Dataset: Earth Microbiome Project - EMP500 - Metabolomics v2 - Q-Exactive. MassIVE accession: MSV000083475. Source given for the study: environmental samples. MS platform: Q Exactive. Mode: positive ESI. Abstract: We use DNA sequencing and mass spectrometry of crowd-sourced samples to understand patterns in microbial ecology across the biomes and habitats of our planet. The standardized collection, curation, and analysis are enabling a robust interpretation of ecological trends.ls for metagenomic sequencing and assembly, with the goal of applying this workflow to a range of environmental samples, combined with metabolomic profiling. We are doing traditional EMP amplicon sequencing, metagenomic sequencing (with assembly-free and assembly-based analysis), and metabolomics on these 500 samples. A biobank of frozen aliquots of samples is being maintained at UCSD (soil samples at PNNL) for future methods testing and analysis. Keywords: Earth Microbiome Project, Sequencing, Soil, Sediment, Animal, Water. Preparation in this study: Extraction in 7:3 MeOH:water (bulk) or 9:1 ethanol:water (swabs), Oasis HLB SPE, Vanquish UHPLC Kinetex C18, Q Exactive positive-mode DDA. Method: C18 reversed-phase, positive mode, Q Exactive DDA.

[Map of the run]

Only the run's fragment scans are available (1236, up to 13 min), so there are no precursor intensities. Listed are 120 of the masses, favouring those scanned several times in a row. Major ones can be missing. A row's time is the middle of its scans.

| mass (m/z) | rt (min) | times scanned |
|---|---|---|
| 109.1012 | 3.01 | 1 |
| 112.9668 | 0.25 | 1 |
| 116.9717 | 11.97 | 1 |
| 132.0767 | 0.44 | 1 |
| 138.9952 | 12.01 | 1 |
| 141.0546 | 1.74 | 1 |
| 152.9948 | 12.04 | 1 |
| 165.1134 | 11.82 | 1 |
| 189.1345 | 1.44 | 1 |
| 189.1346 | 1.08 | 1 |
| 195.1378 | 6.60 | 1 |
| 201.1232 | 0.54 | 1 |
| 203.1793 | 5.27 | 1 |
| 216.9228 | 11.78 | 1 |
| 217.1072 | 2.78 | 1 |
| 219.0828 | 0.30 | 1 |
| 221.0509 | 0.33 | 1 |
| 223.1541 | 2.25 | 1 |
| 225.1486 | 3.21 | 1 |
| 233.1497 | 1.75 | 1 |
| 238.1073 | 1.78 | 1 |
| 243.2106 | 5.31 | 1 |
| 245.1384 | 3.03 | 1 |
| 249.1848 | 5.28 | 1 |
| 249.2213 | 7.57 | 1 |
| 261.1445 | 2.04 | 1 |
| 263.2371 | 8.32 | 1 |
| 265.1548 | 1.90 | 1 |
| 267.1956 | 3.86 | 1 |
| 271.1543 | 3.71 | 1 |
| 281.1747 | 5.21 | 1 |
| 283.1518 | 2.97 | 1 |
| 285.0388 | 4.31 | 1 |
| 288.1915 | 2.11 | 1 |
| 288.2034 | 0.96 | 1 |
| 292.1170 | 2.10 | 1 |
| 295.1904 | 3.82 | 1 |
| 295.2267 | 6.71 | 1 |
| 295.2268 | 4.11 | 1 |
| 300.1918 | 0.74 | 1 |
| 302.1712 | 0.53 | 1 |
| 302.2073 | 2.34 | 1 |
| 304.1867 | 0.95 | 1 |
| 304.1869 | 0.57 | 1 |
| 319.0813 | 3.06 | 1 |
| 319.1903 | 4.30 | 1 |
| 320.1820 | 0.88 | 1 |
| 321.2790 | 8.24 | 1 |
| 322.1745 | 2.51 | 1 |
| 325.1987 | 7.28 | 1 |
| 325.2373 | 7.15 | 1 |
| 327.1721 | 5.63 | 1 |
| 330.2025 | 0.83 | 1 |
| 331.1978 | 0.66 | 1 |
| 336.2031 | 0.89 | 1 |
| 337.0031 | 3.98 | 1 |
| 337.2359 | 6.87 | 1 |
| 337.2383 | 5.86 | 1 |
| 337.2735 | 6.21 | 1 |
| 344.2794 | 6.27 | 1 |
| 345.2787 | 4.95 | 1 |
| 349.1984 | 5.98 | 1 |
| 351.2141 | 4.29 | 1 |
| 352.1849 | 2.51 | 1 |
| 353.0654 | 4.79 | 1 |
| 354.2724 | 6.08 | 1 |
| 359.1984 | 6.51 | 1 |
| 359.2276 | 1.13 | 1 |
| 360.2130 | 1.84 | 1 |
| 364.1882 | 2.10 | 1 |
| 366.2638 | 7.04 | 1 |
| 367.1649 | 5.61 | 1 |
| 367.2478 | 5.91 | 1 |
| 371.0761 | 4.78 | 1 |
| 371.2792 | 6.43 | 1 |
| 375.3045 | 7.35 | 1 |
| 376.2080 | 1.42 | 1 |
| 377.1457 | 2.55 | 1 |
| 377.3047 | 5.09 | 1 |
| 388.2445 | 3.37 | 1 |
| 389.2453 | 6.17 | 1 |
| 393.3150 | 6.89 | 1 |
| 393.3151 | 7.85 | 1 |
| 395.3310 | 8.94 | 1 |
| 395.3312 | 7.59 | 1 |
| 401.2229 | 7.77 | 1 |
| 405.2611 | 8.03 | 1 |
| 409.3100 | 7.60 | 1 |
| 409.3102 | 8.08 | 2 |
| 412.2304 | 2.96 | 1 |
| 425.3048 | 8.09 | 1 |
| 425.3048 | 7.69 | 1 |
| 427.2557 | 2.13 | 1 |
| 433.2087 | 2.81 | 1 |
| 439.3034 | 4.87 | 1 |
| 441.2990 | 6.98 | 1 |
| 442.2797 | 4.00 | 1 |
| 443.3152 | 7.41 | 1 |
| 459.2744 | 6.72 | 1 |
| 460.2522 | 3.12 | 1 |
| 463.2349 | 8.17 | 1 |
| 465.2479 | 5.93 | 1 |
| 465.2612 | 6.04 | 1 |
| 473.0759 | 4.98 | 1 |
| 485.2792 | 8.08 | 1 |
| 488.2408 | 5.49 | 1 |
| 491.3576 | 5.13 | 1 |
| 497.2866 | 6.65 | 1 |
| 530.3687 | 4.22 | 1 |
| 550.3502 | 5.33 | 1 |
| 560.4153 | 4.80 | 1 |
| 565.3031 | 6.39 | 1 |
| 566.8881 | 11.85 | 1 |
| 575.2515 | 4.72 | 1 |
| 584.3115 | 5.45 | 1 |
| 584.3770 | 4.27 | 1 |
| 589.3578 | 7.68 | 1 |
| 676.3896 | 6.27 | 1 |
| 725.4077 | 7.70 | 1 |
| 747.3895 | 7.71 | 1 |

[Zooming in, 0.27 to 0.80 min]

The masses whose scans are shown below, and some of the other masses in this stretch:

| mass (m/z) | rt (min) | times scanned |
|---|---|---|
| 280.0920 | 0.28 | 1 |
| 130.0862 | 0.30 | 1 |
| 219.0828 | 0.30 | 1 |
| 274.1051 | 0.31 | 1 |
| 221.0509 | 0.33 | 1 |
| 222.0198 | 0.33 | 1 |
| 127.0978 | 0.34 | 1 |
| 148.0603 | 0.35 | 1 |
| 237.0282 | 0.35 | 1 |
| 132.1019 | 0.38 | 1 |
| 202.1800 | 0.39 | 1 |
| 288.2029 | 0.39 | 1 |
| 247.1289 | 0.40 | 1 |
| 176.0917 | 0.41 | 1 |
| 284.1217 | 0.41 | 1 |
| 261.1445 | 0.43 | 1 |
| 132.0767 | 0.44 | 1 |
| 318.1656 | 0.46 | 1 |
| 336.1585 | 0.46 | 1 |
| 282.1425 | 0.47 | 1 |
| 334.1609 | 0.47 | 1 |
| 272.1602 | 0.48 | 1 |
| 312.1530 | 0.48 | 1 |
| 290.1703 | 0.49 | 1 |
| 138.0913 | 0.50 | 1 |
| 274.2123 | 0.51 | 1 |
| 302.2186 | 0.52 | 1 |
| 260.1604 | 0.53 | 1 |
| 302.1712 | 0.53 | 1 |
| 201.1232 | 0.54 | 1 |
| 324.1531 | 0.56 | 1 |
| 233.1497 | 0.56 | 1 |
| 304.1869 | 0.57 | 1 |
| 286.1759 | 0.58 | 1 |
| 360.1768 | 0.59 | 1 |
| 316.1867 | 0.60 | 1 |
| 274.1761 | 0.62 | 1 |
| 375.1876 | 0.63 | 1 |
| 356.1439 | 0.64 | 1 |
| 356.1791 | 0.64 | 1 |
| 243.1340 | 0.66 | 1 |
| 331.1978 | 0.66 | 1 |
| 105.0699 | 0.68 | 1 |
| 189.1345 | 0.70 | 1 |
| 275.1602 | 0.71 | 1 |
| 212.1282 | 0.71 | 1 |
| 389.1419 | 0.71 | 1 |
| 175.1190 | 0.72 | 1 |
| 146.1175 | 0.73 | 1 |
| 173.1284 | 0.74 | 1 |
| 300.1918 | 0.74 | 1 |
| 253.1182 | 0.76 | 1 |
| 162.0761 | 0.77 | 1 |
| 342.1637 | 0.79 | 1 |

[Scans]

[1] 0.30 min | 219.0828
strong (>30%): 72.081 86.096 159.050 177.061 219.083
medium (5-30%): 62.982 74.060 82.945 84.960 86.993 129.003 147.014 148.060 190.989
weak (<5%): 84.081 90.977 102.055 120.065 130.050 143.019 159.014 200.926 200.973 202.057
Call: Fragments with one fitting formula: 148.060 C5H10NO4+.

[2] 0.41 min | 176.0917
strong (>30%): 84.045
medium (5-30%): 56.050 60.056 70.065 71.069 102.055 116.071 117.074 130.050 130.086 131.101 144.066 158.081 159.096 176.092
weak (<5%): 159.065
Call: C7H14NO4+; most likely C7H13NO4 as [M+H]+. No structure assigned. Estimated probability 0.92.

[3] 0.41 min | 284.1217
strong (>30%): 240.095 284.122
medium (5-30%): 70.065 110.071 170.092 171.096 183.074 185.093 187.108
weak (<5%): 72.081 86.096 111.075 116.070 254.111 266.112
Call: C10H19N3NaO5+; most likely C10H19N3O5 as [M+Na]+. No structure assigned. Estimated probability 0.91.

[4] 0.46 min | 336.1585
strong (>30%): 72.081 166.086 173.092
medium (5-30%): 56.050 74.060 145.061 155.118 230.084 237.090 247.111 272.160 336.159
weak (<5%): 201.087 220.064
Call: C13H26N3O5S+; most likely C13H25N3O5S as [M+H]+. No structure assigned. Estimated probability 0.99.

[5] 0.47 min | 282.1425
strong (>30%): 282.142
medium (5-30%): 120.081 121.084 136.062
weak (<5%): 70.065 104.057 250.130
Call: C11H21N3NaO4+; most likely C11H21N3O4 as [M+Na]+. No structure assigned. This ion alone may not settle the call. Estimated probability 0.93.

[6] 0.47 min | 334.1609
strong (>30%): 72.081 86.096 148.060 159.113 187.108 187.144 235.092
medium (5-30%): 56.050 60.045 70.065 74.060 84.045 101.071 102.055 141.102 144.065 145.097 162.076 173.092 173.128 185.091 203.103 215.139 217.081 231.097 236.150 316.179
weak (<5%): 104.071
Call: [M+H]+ of C13H23N3O7; a weak lead is Val-Ser-Glu, CC(C)C(N)C(=O)NC(CO)C(=O)NC(CCC(=O)O)C(=O)O or something close to it. Estimated probability 0.51.
Possible structures for C13H23N3O7 [M+H]+ (probability):
- Val-Ser-Glu, CC(C)C(N)C(=O)NC(CO)C(=O)NC(CCC(=O)O)C(=O)O, p=44%
- none of these, p=56%

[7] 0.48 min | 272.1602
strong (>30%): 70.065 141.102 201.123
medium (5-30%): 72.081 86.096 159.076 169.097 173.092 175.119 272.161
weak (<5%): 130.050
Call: C12H22N3O4+; most likely C12H21N3O4 as [M+H]+. No structure assigned. Estimated probability 0.97.

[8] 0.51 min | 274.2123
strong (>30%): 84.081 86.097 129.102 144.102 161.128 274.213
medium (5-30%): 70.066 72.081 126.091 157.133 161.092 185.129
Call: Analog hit: isoleucyl-lysine | CCC(C)C(N)C(=O)NC(CCCCN)C(=O)O | [M+H]+ | delta +14.0157 | +CH2. Likely C13H27N3O3, observed as [M+H]+. Suggests one more CH2 (methylated form or homolog). The formula is firmer than the structure.

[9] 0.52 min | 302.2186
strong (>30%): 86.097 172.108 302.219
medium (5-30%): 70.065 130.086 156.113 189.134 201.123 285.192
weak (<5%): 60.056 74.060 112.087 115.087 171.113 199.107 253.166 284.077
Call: C13H28N5O3+; most likely C13H27N5O3 as [M+H]+. No structure assigned. Estimated probability 0.97.

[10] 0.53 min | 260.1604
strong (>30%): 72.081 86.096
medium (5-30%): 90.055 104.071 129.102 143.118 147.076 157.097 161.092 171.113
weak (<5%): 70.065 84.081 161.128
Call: Appears at about the same time as scan 5, and the two masses fit one molecule, C11H21N3O4, as [M+Na]+ there and [M+H]+ here. That would make the ion C11H22N3O4+.

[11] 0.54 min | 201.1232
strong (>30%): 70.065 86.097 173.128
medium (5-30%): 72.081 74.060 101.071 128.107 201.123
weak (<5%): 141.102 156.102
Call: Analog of Pro-ile (CCC(C)C(NC(=O)C1CCCN1)C(=O)O); mass difference -28.0313, -C2H4. That gives C9H16N2O3 ([M+H]+). The scaffold is a hypothesis.

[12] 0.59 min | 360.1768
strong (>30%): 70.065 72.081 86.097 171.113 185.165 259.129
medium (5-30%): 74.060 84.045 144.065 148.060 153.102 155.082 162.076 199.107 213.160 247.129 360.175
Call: C15H26N3O7+; most likely C15H25N3O7 as [M+H]+. No structure assigned. Estimated probability 1.00.

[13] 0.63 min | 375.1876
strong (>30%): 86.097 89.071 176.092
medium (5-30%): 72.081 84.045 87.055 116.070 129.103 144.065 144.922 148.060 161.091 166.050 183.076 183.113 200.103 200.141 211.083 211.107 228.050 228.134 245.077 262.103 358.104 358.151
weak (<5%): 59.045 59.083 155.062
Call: C15H27N4O7+; most likely C15H26N4O7 as [M+H]+. No structure assigned. Estimated probability 0.97.

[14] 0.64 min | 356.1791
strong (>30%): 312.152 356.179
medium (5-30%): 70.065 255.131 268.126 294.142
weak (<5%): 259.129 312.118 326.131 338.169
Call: C14H27N3NaO6+; most likely C14H27N3O6 as [M+Na]+. No structure assigned. Estimated probability 0.97.

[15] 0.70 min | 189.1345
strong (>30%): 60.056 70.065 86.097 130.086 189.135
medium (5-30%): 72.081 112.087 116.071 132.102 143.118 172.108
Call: C7H17N4O2+; most likely C7H16N4O2 as [M+H]+. No structure assigned. Estimated probability 0.84.

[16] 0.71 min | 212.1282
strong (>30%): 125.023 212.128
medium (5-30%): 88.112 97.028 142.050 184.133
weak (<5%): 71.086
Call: C11H18NO3+; most likely C11H17NO3 as [M+H]+. No structure assigned. Estimated probability 0.96.
Possible structures for C11H17NO3 [M+H]+ (probability):
- CC(C)CCNCc1cc(=O)c(O)co1 (in silico), p=19%
- none of these, p=81%

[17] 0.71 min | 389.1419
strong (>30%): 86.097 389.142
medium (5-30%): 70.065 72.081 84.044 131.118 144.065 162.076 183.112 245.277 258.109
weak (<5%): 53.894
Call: Fragments with one fitting formula: 162.076 C6H12NO4+, 144.065 C6H10NO3+, 131.118 C6H15N2O+, 86.097 C5H12N+, 72.081 C4H10N+. Possible markers: 86.097 (leucine or isoleucine immonium).

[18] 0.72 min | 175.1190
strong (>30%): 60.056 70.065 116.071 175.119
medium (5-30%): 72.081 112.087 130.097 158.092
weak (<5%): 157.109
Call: Level 2: Arginine | C6H14N4O2 | [M+H]+ | N=C(N)NCCCC(N)C(=O)O

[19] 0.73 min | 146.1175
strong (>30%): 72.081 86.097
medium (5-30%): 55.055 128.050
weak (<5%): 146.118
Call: Composition C7H16NO2+; not identified further. Estimated probability 1.00.

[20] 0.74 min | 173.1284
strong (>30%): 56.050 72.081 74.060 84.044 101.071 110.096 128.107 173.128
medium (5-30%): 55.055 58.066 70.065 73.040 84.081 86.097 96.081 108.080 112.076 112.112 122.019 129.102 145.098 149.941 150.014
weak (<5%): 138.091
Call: Composition C8H17N2O2+; not identified further. Estimated probability 0.99.

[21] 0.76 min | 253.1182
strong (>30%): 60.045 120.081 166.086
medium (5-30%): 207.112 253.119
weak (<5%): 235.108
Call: [M+H]+ of C12H16N2O4. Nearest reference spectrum Ser-phe, NC(CO)C(=O)NC(Cc1ccccc1)C(=O)O; the fit is partial, so an isomer is as likely.

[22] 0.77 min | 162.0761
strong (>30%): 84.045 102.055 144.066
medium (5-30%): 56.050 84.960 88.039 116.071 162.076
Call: Composition C6H12NO4+; not identified further. Estimated probability 1.00. Likely class: Carboxylic acids and derivatives.

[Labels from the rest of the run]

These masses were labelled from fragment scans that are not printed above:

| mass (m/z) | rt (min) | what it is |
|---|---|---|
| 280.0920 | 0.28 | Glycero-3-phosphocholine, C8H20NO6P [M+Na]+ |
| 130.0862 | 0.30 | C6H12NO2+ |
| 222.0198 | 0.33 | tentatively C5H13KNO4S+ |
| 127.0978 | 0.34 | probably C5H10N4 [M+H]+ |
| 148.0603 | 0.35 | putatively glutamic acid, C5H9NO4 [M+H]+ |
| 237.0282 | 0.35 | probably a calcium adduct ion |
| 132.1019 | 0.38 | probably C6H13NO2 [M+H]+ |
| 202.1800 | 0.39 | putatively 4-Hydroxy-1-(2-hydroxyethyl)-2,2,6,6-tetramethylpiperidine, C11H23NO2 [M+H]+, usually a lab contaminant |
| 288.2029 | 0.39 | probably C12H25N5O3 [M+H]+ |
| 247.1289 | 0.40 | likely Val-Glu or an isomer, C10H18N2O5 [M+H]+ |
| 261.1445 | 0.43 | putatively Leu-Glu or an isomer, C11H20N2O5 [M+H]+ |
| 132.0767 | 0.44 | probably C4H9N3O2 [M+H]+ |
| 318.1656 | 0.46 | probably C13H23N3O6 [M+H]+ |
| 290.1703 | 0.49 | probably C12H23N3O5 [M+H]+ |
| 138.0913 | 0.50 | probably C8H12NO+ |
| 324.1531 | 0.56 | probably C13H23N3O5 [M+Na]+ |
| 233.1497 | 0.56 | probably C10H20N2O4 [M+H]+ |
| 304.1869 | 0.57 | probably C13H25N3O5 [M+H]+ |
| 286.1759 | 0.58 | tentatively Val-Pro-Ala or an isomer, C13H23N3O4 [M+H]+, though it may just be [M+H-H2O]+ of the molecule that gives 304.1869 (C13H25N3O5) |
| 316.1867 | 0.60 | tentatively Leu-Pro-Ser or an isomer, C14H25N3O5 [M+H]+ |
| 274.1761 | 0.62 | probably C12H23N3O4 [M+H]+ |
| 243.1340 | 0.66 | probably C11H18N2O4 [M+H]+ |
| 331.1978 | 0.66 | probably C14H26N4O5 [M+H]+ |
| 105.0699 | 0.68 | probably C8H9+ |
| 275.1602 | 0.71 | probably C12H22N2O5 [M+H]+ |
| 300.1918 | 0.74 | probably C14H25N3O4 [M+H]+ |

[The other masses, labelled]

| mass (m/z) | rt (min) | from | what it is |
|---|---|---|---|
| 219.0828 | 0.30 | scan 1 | unlabelled |
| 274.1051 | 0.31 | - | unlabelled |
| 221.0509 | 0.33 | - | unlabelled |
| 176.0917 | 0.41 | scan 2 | probably C7H13NO4 [M+H]+ |
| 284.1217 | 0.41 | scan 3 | probably C10H19N3O5 [M+Na]+ |
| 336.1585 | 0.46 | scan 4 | probably C13H25N3O5S [M+H]+ |
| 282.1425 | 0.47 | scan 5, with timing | probably [M+Na]+ of the molecule that gives 260.1604 (C11H21N3O4) |
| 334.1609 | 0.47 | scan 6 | tentatively Val-Ser-Glu or an isomer, C13H23N3O7 [M+H]+ |
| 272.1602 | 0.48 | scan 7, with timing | probably [M+H-H2O]+ of the molecule that gives 290.1703 (C12H23N3O5) |
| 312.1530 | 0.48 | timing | probably [M+Na]+ of the molecule that gives 290.1703 (C12H23N3O5) |
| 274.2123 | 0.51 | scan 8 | probably C13H27N3O3 [M+H]+ |
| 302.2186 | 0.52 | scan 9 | probably C13H27N5O3 [M+H]+ |
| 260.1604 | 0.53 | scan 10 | probably C11H21N3O4 [M+H]+ |
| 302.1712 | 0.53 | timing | probably [M+H]+ of the molecule that gives 324.1531 (C13H23N3O5) |
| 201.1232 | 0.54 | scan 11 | probably C9H16N2O3 [M+H]+ |
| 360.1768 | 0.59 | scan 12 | probably C15H25N3O7 [M+H]+ |
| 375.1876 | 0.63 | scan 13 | probably C15H26N4O7 [M+H]+ |
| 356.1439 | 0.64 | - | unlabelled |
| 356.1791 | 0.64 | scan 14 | probably C14H27N3O6 [M+Na]+ |
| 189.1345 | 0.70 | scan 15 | probably C7H16N4O2 [M+H]+ |
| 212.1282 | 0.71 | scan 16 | probably C11H17NO3 [M+H]+ |
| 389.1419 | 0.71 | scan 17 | unlabelled |
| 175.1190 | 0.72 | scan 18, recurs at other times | putatively Arginine, C6H14N4O2 [M+H]+ (perhaps background, or a peak's tail) |
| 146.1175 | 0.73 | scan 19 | C7H16NO2+ |
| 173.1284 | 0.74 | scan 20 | C8H17N2O2+ |
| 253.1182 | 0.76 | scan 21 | tentatively Ser-phe or an isomer, C12H16N2O4 [M+H]+ |
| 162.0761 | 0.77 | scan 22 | C6H12NO4+ |
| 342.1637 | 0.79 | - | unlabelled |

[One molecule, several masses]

- At 0.49 min, 3 masses probably come from one molecule, C12H23N3O5: 290.1703 [M+H]+, 312.1530 [M+Na]+ and 272.1602 [M+H-H2O]+.
- At 0.53 min, 2 masses probably come from one molecule, C11H21N3O4: 260.1604 [M+H]+ and 282.1425 [M+Na]+.
- At 0.56 min, 2 masses probably come from one molecule, C13H23N3O5: 324.1531 [M+Na]+ and 302.1712 [M+H]+.